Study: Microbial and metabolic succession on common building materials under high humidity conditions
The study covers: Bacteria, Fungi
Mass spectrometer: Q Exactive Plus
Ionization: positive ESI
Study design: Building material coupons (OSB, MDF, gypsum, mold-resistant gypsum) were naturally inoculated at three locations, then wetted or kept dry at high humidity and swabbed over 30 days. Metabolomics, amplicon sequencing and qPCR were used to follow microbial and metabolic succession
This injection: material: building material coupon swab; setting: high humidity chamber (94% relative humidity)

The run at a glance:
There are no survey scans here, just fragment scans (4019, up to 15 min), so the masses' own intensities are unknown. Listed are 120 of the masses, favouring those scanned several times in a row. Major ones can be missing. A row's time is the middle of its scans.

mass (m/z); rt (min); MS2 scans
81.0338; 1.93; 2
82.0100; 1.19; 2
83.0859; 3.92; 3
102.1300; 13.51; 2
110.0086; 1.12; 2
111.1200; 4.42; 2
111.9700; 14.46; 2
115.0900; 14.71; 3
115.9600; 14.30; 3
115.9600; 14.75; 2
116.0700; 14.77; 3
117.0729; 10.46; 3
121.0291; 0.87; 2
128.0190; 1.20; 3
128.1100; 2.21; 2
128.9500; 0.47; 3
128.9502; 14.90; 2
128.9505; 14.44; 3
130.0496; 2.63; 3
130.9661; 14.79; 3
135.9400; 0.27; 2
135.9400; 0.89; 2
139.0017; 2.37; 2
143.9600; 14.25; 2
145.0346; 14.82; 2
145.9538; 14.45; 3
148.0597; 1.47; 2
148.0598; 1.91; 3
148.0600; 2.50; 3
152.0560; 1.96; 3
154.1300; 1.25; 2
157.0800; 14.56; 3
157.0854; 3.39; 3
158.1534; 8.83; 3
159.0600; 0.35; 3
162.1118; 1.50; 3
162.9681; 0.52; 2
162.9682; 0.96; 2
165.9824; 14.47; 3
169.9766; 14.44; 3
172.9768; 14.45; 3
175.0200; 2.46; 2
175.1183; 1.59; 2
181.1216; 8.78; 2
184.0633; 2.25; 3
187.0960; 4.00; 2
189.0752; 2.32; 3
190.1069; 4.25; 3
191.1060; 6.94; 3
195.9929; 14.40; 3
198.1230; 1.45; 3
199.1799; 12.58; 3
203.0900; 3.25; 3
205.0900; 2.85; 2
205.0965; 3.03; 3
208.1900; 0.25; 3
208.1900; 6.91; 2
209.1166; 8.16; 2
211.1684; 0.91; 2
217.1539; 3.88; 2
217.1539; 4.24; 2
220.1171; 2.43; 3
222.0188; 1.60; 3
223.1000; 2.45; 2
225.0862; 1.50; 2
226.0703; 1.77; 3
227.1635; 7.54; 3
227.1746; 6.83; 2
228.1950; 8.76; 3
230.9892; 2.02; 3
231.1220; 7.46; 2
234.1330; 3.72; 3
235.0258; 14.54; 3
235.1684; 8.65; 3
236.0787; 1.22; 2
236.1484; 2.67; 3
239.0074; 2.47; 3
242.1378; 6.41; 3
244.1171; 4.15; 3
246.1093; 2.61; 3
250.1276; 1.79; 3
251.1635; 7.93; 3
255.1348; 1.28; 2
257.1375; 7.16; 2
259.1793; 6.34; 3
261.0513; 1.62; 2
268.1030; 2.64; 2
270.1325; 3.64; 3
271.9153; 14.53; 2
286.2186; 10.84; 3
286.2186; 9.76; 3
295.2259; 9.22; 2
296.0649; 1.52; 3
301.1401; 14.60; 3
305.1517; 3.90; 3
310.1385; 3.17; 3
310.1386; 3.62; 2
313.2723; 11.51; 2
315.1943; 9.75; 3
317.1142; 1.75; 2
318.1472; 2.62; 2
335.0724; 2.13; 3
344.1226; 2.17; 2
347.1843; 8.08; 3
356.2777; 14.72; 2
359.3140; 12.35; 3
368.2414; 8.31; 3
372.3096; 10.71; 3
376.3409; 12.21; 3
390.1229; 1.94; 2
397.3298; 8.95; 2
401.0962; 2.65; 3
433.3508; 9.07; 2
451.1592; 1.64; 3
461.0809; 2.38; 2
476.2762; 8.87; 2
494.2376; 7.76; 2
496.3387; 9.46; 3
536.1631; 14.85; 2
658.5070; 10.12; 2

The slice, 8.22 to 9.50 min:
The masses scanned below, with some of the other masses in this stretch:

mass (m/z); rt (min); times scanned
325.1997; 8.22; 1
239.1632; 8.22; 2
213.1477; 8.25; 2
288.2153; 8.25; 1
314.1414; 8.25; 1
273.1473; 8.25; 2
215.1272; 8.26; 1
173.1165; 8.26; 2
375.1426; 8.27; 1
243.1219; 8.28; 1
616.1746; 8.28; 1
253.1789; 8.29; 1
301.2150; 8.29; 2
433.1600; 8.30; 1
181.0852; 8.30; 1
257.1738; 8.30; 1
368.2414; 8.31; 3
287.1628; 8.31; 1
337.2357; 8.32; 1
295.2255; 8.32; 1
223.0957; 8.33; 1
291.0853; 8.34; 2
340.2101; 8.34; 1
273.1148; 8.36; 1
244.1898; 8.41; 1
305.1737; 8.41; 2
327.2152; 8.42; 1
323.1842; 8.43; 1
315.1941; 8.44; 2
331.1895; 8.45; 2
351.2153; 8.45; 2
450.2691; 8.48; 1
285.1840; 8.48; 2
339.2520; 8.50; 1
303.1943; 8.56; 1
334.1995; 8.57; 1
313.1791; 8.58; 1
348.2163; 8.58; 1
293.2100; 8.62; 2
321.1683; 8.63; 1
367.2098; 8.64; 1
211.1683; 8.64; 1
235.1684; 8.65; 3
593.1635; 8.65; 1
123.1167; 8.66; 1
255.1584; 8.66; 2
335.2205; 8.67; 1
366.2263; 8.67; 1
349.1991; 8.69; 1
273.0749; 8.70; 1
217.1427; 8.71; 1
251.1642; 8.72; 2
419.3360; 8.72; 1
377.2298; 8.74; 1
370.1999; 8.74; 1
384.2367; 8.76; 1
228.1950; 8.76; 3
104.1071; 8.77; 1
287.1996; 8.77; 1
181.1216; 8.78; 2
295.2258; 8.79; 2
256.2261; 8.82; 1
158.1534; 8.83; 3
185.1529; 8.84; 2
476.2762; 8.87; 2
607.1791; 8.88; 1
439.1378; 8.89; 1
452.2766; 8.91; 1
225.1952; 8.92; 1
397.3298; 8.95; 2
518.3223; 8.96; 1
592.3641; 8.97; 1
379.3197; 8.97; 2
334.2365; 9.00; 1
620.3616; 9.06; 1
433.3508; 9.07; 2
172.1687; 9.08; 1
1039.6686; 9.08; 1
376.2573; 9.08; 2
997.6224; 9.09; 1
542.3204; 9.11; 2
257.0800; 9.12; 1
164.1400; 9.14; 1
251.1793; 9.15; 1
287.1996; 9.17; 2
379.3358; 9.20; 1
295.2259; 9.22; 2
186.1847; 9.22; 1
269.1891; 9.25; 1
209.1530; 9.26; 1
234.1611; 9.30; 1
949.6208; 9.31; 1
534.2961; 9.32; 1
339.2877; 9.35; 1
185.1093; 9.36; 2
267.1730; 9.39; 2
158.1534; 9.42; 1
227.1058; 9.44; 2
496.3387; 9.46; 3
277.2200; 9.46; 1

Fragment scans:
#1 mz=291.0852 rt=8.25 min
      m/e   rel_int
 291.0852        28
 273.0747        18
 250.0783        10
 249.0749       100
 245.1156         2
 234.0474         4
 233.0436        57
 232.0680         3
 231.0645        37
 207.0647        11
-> [M+H]+, C15H14O6, COc1cc(O)cc2cc3c(c(O)c12)C(=O)CC(C)(O)O3, Fonsecin [level 2].
Annotated peaks:
- 207.0647: C11H11O4+ (loss of C4H4O2)
- 231.0645: C13H11O4+ (loss of C2H4O2)
- 233.0436: C12H9O5+ (loss of C3H6O)
- 249.0749: C13H13O5+ (loss of C2H2O)
- 273.0747: C15H13O5+ (loss of H2O)
- 291.0852: precursor

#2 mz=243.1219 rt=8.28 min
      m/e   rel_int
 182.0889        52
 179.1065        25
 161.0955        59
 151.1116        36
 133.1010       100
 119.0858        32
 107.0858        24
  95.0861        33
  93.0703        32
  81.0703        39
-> C12H19O5+; most likely C12H18O5 as [M+H]+. No structure assigned. Estimated probability 0.84.
Annotated peaks:
- 81.0703: C6H9+
- 93.0703: C7H9+
- 95.0861: C7H11+
- 107.0858: C8H11+
- 119.0858: C9H11+
- 133.1010: C10H13+
- 151.1116: C10H15O+ (loss of C2H4O4)
- 161.0955: C11H13O+
- 179.1065: C11H15O2+ (loss of CH2O2 + H2O)

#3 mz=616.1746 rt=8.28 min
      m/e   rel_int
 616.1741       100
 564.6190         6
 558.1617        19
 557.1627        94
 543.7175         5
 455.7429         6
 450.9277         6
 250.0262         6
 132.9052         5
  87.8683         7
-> Formula candidates: C28H30N3O13+, score 0.12.

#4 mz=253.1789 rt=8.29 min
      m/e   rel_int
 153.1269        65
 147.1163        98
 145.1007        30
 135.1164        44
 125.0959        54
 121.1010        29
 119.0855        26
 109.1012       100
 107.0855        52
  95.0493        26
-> Level 3: related to the [M+H-H2O]+ ion of 5-hydroxyculmorin, CC1(C)C(O)CCC2(C)C3C(O)CC2(C)C(O)C31, with +O (+15.9949 Da). Ion formula C15H25O3+. Treat the relationship as a lead only.
Annotated peaks:
- 95.0493: C6H7O+
- 107.0855: C8H11+
- 109.1012: C8H13+
- 119.0855: C9H11+
- 121.1010: C9H13+
- 125.0959: C8H13O+
- 135.1164: C10H15+
- 147.1163: C11H15+
- 153.1269: C10H17O+

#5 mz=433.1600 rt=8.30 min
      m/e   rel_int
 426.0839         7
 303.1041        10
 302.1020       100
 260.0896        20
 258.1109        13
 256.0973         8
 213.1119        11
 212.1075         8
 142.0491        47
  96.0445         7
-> By mass alone: 142.0491 C6H8NO3+, 96.0445 C5H6NO+. Formula candidates: C21H25N2O8+, score 0.35.

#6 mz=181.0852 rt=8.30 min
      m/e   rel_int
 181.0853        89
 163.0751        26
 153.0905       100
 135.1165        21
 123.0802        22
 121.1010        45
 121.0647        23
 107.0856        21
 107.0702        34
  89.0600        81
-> Ion formula C10H13O3+; adduct and structure open. Estimated probability 1.00.
Annotated peaks:
- 89.0600: C4H9O2+ (loss of C6H4O)
- 107.0856: C8H11+ (loss of C2H2O3)
- 121.0647: C8H9O+ (loss of C2H4O2)
- 123.0802: C8H11O+ (loss of C2H2O2)
- 153.0905: C9H13O2+ (loss of CO)
- 163.0751: C10H11O2+ (loss of H2O)
- 181.0853: precursor

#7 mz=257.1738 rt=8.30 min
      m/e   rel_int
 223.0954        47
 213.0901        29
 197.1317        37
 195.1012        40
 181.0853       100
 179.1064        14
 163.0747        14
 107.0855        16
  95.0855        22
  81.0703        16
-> Ion formula probably C14H25O4+. Estimated probability 0.59.
Annotated peaks:
- 81.0703: C6H9+
- 95.0855: C7H11+
- 107.0855: C8H11+
- 179.1064: C11H15O2+
- 195.1012: C11H15O3+

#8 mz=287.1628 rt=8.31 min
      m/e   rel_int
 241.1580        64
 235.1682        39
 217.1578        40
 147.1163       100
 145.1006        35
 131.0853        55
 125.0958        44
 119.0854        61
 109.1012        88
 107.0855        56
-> Ion formula C18H23O3+; adduct and structure open. Estimated probability 1.00.
Annotated peaks:
- 107.0855: C8H11+
- 109.1012: C8H13+
- 119.0854: C9H11+
- 125.0958: C8H13O+
- 131.0853: C10H11+
- 145.1006: C11H13+
- 147.1163: C11H15+
- 217.1578: C15H21O+ (loss of C3H2O2)
- 241.1580: C17H21O+ (loss of CH2O2)

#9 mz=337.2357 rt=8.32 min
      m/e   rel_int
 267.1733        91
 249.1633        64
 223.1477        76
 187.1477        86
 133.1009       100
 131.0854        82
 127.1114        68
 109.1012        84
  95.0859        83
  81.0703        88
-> C20H33O4+; most likely C20H32O4 as [M+H]+. No structure assigned. Estimated probability 0.91.
Annotated peaks:
- 81.0703: C6H9+
- 95.0859: C7H11+
- 109.1012: C8H13+
- 127.1114: C8H15O+
- 131.0854: C10H11+
- 133.1009: C10H13+
- 187.1477: C14H19+
- 223.1477: C17H19+
- 249.1633: C19H21+
- 267.1733: C19H23O+

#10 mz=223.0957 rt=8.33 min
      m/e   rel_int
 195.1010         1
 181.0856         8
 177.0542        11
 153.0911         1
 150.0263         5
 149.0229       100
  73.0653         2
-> Ion formula C12H15O4+; adduct and structure open. Estimated probability 1.00.
Annotated peaks:
- 149.0229: C8H5O3+ (loss of C4H10O)
- 177.0542: C10H9O3+ (loss of C2H6O)
- 181.0856: C10H13O3+ (loss of C2H2O)

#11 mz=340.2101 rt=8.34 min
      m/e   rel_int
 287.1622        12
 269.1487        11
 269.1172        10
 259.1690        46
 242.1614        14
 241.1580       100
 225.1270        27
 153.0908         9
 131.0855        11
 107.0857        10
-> C18H30NO5+; most likely C18H26O5 as [M+NH4]+. No structure assigned. Estimated probability 0.97.
Annotated peaks:
- 107.0857: C8H11+
- 131.0855: C10H11+
- 153.0908: C9H13O2+
- 225.1270: C16H17O+
- 241.1580: C17H21O+
- 259.1690: C17H23O2+

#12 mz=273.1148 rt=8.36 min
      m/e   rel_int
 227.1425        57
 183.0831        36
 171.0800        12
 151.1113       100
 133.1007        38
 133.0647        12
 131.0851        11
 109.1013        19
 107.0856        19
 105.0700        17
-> Ion formula probably C13H21O4S+. Estimated probability 0.86.
Annotated peaks:
- 105.0700: C8H9+
- 107.0856: C8H11+
- 109.1013: C8H13+
- 131.0851: C10H11+
- 133.0647: C9H9O+
- 133.1007: C10H13+
- 151.1113: C10H15O+
- 171.0800: C12H11O+
- 183.0831: C10H15OS+ (loss of C3H6O3)

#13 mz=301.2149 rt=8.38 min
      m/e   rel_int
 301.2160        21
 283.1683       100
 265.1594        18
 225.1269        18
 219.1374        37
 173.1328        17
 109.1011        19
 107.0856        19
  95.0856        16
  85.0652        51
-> Comes out with scan 9, and the two masses fit one molecule, C20H32O4, as [M+H]+ there and [M+H-2H2O]+ here. So this ion is probably C20H29O2+.
Annotated peaks:
- 85.0652: C5H9O+
- 95.0856: C7H11+
- 107.0856: C8H11+
- 109.1011: C8H13+
- 173.1328: C13H17+
- 219.1374: C14H19O2+ (loss of C6H10)
- 301.2160: precursor

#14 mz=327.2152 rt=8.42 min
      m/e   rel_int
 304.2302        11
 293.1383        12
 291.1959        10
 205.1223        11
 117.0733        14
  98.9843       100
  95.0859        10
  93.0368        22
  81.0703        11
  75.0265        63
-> Ion formula probably C18H31O5+. Another ion of the same compound would help confirm this. Some main peaks are unassigned, so the spectrum may be mixed.

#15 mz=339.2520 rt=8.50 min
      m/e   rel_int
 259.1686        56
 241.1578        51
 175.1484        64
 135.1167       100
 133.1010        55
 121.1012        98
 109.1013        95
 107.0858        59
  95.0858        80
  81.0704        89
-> C20H35O4+; most likely C20H34O4 as [M+H]+. No structure assigned. Estimated probability 0.86.
Annotated peaks:
- 81.0704: C6H9+
- 95.0858: C7H11+
- 107.0858: C8H11+
- 109.1013: C8H13+
- 121.1012: C9H13+
- 133.1010: C10H13+
- 135.1167: C10H15+
- 175.1484: C13H19+
- 241.1578: C17H21O+
- 259.1686: C17H23O2+

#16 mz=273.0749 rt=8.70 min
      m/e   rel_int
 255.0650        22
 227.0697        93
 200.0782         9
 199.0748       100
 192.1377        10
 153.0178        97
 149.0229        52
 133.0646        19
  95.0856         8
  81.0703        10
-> Tentatively Pinobanksin, O=C1c2c(O)cc(O)cc2OC(c2ccccc2)C1O (C15H12O5, [M+H]+). Estimated probability 0.56. Likely class: Flavonoids.
Candidates for C15H12O5 [M+H]+, with the chance of each:
- Pinobanksin, O=C1c2c(O)cc(O)cc2OC(c2ccccc2)C1O, p=0.56
- 4,6,7-trihydroxy-3-phenyl-3,4-dihydrochromen-2-one, O=C1Oc2cc(O)c(O)cc2C(O)C1c1ccccc1, p=0.21
- Cc1cc2c(c(=O)o1)C(=O)C(O)C(c1ccccc1)O2, p=0.03
- none of these, p=0.20
Annotated peaks:
- 133.0646: C9H9O+
- 149.0229: C8H5O3+
- 153.0178: C7H5O4+
- 199.0748: C13H11O2+ (loss of C2H2O3)
- 227.0697: C14H11O3+ (loss of CH2O2)
- 255.0650: C15H11O4+ (loss of H2O)

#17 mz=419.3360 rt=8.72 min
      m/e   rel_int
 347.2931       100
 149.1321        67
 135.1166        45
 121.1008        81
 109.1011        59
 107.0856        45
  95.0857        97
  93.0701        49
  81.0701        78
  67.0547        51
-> Formula candidates: C23H47O6+, score 0.73; C24H43N4O2+, score 0.09. If right, neutral C23H46O6, [M+H]+. If C23H47O6+: fragment formulas: 347.2931 C23H39O2+, 149.1321 C11H17+, 135.1166 C10H15+, 121.1008 C9H13+, 109.1011 C8H13+, 107.0856 C8H11+, 95.0857 C7H11+, 93.0701 C7H9+, 81.0701 C6H9+, 67.0547 C5H7+.

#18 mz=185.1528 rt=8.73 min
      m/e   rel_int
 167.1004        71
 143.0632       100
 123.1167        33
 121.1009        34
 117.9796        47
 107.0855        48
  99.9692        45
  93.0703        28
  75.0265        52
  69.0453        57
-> C11H21O2+; most likely C11H20O2 as [M+H]+. No structure assigned. Some main peaks are unassigned, so the spectrum may be mixed.

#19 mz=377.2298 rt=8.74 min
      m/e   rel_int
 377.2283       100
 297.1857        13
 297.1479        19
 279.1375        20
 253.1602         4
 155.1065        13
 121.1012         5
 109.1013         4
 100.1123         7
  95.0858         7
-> Ion formula probably C20H34NaO5+. Another ion of the same compound would help confirm this.

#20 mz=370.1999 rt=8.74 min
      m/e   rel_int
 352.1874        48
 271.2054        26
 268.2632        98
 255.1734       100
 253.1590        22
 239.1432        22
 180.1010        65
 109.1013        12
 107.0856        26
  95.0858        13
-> Ion formula probably C22H28NO4+. Estimated probability 0.81.
Annotated peaks:
- 95.0858: C7H11+
- 107.0856: C8H11+
- 109.1013: C8H13+
- 180.1010: C10H14NO2+
- 239.1432: C17H19O+
- 253.1590: C18H21O+
- 255.1734: C18H23O+
- 271.2054: C19H27O+ (loss of C3HNO3)

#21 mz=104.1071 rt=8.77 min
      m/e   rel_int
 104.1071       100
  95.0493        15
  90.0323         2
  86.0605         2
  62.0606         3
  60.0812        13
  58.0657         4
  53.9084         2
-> Ion formula probably C5H14NO+. Estimated probability 0.73.
Annotated peaks:
- 58.0657: C3H8N+ (loss of C2H6O)
- 60.0812: C3H10N+ (loss of C2H4O)
- 62.0606: C2H8NO+ (loss of C3H6)
- 104.1071: precursor

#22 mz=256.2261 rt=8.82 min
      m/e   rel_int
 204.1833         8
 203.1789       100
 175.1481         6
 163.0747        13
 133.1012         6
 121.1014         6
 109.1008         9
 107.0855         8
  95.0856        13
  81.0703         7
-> C15H30NO2+; most likely C15H26O2 as [M+NH4]+. No structure assigned. Estimated probability 0.87.
Annotated peaks:
- 81.0703: C6H9+
- 95.0856: C7H11+
- 107.0855: C8H11+
- 109.1008: C8H13+
- 121.1014: C9H13+
- 133.1012: C10H13+
- 175.1481: C13H19+
- 203.1789: C15H23+ (loss of 2 H2O + NH3)

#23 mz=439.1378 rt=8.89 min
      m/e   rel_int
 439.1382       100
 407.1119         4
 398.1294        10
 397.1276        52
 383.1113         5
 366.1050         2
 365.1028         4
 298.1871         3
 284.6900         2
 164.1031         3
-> Tentatively Kotanin, COc1cc(C)c2c(OC)cc(=O)oc2c1-c1c(OC)cc(C)c2c(OC)cc(=O)oc12 (C24H22O8, [M+H]+). This scan alone may not settle the call. Estimated probability 0.65.
Candidates for C24H22O8 [M+H]+, with the chance of each:
- Kotanin, COc1cc(C)c2c(OC)cc(=O)oc2c1-c1c(OC)cc(C)c2c(OC)cc(=O)oc12, p=0.65
- none of these, p=0.35
Annotated peaks:
- 365.1028: C21H17O6+ (loss of C3H6O2)
- 383.1113: C21H19O7+ (loss of C3H4O)
- 397.1276: C22H21O7+ (loss of C2H2O)
- 407.1119: C23H19O7+ (loss of CH4O)
- 439.1382: precursor

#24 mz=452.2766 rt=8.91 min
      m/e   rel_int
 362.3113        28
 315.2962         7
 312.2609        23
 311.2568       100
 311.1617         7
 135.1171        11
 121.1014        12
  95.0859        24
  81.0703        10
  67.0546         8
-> Level 3: LPE 16:1 | C21H42NO7P | [M+H]+.
Annotated peaks:
- 67.0546: C5H7+
- 81.0703: C6H9+
- 95.0859: C7H11+
- 121.1014: C9H13+
- 135.1171: C10H15+
- 311.1617: C13H28O6P+
- 311.2568: C19H35O3+

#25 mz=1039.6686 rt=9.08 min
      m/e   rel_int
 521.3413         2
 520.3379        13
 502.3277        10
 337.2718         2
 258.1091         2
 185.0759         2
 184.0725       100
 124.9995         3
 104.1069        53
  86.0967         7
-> Ion formula probably C52H101N2O14P2+. Estimated probability 0.84. Likely class: Glycerophospholipids.
Annotated peaks:
- 86.0967: C5H12N+
- 104.1069: C5H14NO+
- 184.0725: C5H15NO4P+
- 502.3277: C26H49NO6P+

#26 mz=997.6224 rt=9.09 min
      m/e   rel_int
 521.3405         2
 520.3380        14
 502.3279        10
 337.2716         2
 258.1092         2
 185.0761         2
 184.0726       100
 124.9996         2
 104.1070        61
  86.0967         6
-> By mass alone: 104.1070 C5H14NO+, 86.0967 C5H12N+. Commonly read as 104.1070 (choline), though other structures fit.

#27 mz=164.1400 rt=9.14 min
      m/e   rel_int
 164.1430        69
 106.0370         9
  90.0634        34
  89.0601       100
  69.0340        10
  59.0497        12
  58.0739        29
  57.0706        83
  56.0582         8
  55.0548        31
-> Ion formula probably C11H18N+.

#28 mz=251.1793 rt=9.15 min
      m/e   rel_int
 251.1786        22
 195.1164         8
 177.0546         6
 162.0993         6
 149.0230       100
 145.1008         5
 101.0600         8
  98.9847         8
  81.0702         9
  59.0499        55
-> By mass alone: 81.0702 C6H9+.

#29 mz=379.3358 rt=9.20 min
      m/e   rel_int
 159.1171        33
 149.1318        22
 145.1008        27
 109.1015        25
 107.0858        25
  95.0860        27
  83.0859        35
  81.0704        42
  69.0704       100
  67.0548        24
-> Ion formula probably C28H43+. Estimated probability 0.81.
Annotated peaks:
- 67.0548: C5H7+
- 69.0704: C5H9+
- 81.0704: C6H9+
- 83.0859: C6H11+
- 95.0860: C7H11+
- 107.0858: C8H11+
- 109.1015: C8H13+
- 145.1008: C11H13+
- 149.1318: C11H17+
- 159.1171: C12H15+

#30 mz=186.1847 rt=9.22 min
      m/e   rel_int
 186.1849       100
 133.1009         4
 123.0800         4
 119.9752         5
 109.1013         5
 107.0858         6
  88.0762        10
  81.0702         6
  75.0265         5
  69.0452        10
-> Ion formula probably C11H24NO+.

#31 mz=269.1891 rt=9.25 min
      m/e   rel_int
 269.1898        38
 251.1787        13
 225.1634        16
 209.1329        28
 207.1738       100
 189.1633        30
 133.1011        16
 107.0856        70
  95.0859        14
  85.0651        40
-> Ion formula C19H25O+; adduct and structure open. Estimated probability 1.00.
Annotated peaks:
- 85.0651: C5H9O+
- 95.0859: C7H11+
- 107.0856: C8H11+
- 133.1011: C10H13+
- 189.1633: C14H21+ (loss of C5H4O)
- 209.1329: C16H17+ (loss of C3H8O)
- 225.1634: C17H21+ (loss of C2H4O)
- 251.1787: C19H23+ (loss of H2O)
- 269.1898: precursor

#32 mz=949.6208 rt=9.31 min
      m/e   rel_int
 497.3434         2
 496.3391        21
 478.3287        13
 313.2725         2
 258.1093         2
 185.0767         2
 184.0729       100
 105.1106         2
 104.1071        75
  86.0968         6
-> By mass alone: 104.1071 C5H14NO+, 86.0968 C5H12N+. Commonly read as 104.1071 (choline), though other structures fit.

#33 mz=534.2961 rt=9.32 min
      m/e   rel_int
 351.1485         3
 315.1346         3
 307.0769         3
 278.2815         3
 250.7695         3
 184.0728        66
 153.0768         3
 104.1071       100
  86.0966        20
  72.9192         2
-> By mass alone: 104.1071 C5H14NO+, 86.0966 C5H12N+. Commonly read as 104.1071 (choline), though other structures fit.

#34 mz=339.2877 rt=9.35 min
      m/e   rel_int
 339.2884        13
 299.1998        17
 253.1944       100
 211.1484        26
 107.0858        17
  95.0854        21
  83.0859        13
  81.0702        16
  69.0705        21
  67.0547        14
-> Ion formula C21H39O3+; adduct and structure open. Some main peaks are unassigned, so the spectrum may be mixed.

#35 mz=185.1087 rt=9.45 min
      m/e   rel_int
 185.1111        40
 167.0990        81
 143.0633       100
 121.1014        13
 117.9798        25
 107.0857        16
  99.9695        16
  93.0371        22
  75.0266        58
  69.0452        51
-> Neutral losses: H2O to 167.0990, C3H6 to 143.0633. By mass alone: 121.1014 C9H13+, 107.0857 C8H11+.

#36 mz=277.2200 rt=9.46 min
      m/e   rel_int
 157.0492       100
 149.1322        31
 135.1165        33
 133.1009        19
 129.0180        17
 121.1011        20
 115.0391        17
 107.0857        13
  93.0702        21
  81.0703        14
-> Unassigned.

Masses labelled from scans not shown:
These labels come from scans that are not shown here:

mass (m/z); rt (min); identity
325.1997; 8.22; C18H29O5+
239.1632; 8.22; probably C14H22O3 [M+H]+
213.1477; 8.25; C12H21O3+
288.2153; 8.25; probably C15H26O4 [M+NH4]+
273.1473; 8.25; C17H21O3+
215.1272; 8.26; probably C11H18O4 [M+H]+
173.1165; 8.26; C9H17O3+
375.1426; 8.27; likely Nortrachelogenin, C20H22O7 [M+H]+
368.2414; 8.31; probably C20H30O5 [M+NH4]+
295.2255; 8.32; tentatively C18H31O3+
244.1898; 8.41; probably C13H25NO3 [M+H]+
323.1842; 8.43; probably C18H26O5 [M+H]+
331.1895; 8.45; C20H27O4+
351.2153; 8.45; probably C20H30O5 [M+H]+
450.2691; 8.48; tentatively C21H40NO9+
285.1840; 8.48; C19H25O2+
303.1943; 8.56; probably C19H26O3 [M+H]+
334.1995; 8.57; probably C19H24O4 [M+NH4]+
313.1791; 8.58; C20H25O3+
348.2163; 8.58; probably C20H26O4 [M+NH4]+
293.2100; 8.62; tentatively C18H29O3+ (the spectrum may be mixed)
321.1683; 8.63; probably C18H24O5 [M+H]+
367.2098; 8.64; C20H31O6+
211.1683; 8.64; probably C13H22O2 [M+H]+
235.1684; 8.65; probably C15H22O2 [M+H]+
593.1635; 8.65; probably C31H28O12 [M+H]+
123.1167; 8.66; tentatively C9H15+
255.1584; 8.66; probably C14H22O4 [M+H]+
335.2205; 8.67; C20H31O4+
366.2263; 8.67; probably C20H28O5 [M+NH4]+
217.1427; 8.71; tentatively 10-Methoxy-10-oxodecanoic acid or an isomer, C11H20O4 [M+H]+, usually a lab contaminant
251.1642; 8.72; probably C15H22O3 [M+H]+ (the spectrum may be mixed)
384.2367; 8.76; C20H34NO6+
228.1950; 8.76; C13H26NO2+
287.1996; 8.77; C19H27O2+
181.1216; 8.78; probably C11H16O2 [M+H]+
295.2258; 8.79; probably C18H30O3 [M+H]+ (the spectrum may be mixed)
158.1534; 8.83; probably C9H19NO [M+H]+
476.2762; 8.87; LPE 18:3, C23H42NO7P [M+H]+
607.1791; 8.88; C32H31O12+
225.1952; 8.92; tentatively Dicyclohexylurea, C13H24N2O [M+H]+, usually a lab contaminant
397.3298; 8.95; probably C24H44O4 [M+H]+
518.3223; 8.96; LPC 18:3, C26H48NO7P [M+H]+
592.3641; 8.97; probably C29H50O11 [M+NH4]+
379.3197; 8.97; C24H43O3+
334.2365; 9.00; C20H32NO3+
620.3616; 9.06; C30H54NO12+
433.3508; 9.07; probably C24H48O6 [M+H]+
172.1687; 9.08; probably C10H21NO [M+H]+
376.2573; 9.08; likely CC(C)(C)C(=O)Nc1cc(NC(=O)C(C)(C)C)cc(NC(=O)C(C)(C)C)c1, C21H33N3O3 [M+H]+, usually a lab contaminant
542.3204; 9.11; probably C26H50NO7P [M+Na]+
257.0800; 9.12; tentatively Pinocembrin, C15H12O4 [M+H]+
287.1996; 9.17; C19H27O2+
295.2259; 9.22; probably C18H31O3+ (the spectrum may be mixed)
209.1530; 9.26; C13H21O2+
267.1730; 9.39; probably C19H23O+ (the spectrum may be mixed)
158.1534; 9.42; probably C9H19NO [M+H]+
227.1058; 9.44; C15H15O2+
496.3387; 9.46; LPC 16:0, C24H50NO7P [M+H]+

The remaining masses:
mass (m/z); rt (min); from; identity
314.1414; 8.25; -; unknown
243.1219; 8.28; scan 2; probably C12H18O5 [M+H]+
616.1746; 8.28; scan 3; unknown
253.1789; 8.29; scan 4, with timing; probably [M+H-H2O]+ of the molecule that gives 288.2153 (C15H26O4)
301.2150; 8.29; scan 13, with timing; probably [M+H-2H2O]+ of the molecule that gives 337.2357 (C20H32O4)
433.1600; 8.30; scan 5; unknown
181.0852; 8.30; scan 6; C10H13O3+
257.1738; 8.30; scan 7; tentatively C14H25O4+
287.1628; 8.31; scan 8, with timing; probably [M+H-2H2O]+ of the molecule that gives 340.2101 (C18H26O5)
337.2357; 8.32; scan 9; probably C20H32O4 [M+H]+
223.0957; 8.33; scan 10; C12H15O4+
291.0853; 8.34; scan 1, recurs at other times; putatively Fonsecin, C15H14O6 [M+H]+ (perhaps background, or a peak's tail)
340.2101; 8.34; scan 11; probably C18H26O5 [M+NH4]+
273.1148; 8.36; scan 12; tentatively C13H21O4S+
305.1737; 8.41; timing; probably [M+H-H2O]+ of the molecule that gives 340.2101 (C18H26O5)
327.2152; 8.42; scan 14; tentatively C18H31O5+ (the spectrum may be mixed)
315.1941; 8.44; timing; probably [M+H-2H2O]+ of the molecule that gives 351.2153 (C20H30O5)
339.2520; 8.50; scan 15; probably C20H34O4 [M+H]+
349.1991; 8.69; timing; probably [M+H]+ of the molecule that gives 366.2263 (C20H28O5)
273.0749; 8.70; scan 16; tentatively Pinobanksin, C15H12O5 [M+H]+
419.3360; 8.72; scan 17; unknown
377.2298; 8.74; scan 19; tentatively C20H34NaO5+
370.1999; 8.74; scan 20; tentatively C22H28NO4+
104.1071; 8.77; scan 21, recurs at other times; tentatively C5H14NO+ (perhaps background, or a peak's tail)
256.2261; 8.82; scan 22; probably C15H26O2 [M+NH4]+
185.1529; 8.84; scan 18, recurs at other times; probably C11H20O2 [M+H]+ (the spectrum may be mixed) (perhaps background, or a peak's tail)
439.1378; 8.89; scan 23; tentatively Kotanin, C24H22O8 [M+H]+
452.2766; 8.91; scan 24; LPE 16:1, C21H42NO7P [M+H]+
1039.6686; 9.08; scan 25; tentatively C52H101N2O14P2+
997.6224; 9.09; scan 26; unknown
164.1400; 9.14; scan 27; tentatively C11H18N+
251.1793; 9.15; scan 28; unknown
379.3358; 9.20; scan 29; tentatively C28H43+
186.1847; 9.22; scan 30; tentatively C11H24NO+
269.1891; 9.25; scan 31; C19H25O+
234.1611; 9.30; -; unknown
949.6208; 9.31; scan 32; unknown
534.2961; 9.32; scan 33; unknown
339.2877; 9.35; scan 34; probably C21H39O3+ (the spectrum may be mixed)
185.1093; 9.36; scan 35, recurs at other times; unknown (perhaps background, or a peak's tail)
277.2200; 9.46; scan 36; unknown

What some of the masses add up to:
- At 8.25 min, 2 masses probably come from one molecule, C15H26O4: 288.2153 [M+NH4]+ and 253.1789 [M+H-H2O]+.
- At 8.32 min, 2 masses probably come from one molecule, C20H32O4: 337.2357 [M+H]+ and 301.2150 [M+H-2H2O]+.
- At 8.34 min, 3 masses probably come from one molecule, C18H26O5: 340.2101 [M+NH4]+, 305.1737 [M+H-H2O]+ and 287.1628 [M+H-2H2O]+.
- At 8.45 min, 2 masses probably come from one molecule, C20H30O5: 351.2153 [M+H]+ and 315.1941 [M+H-2H2O]+.
- At 8.67 min, 2 masses probably come from one molecule, C20H28O5: 366.2263 [M+NH4]+ and 349.1991 [M+H]+.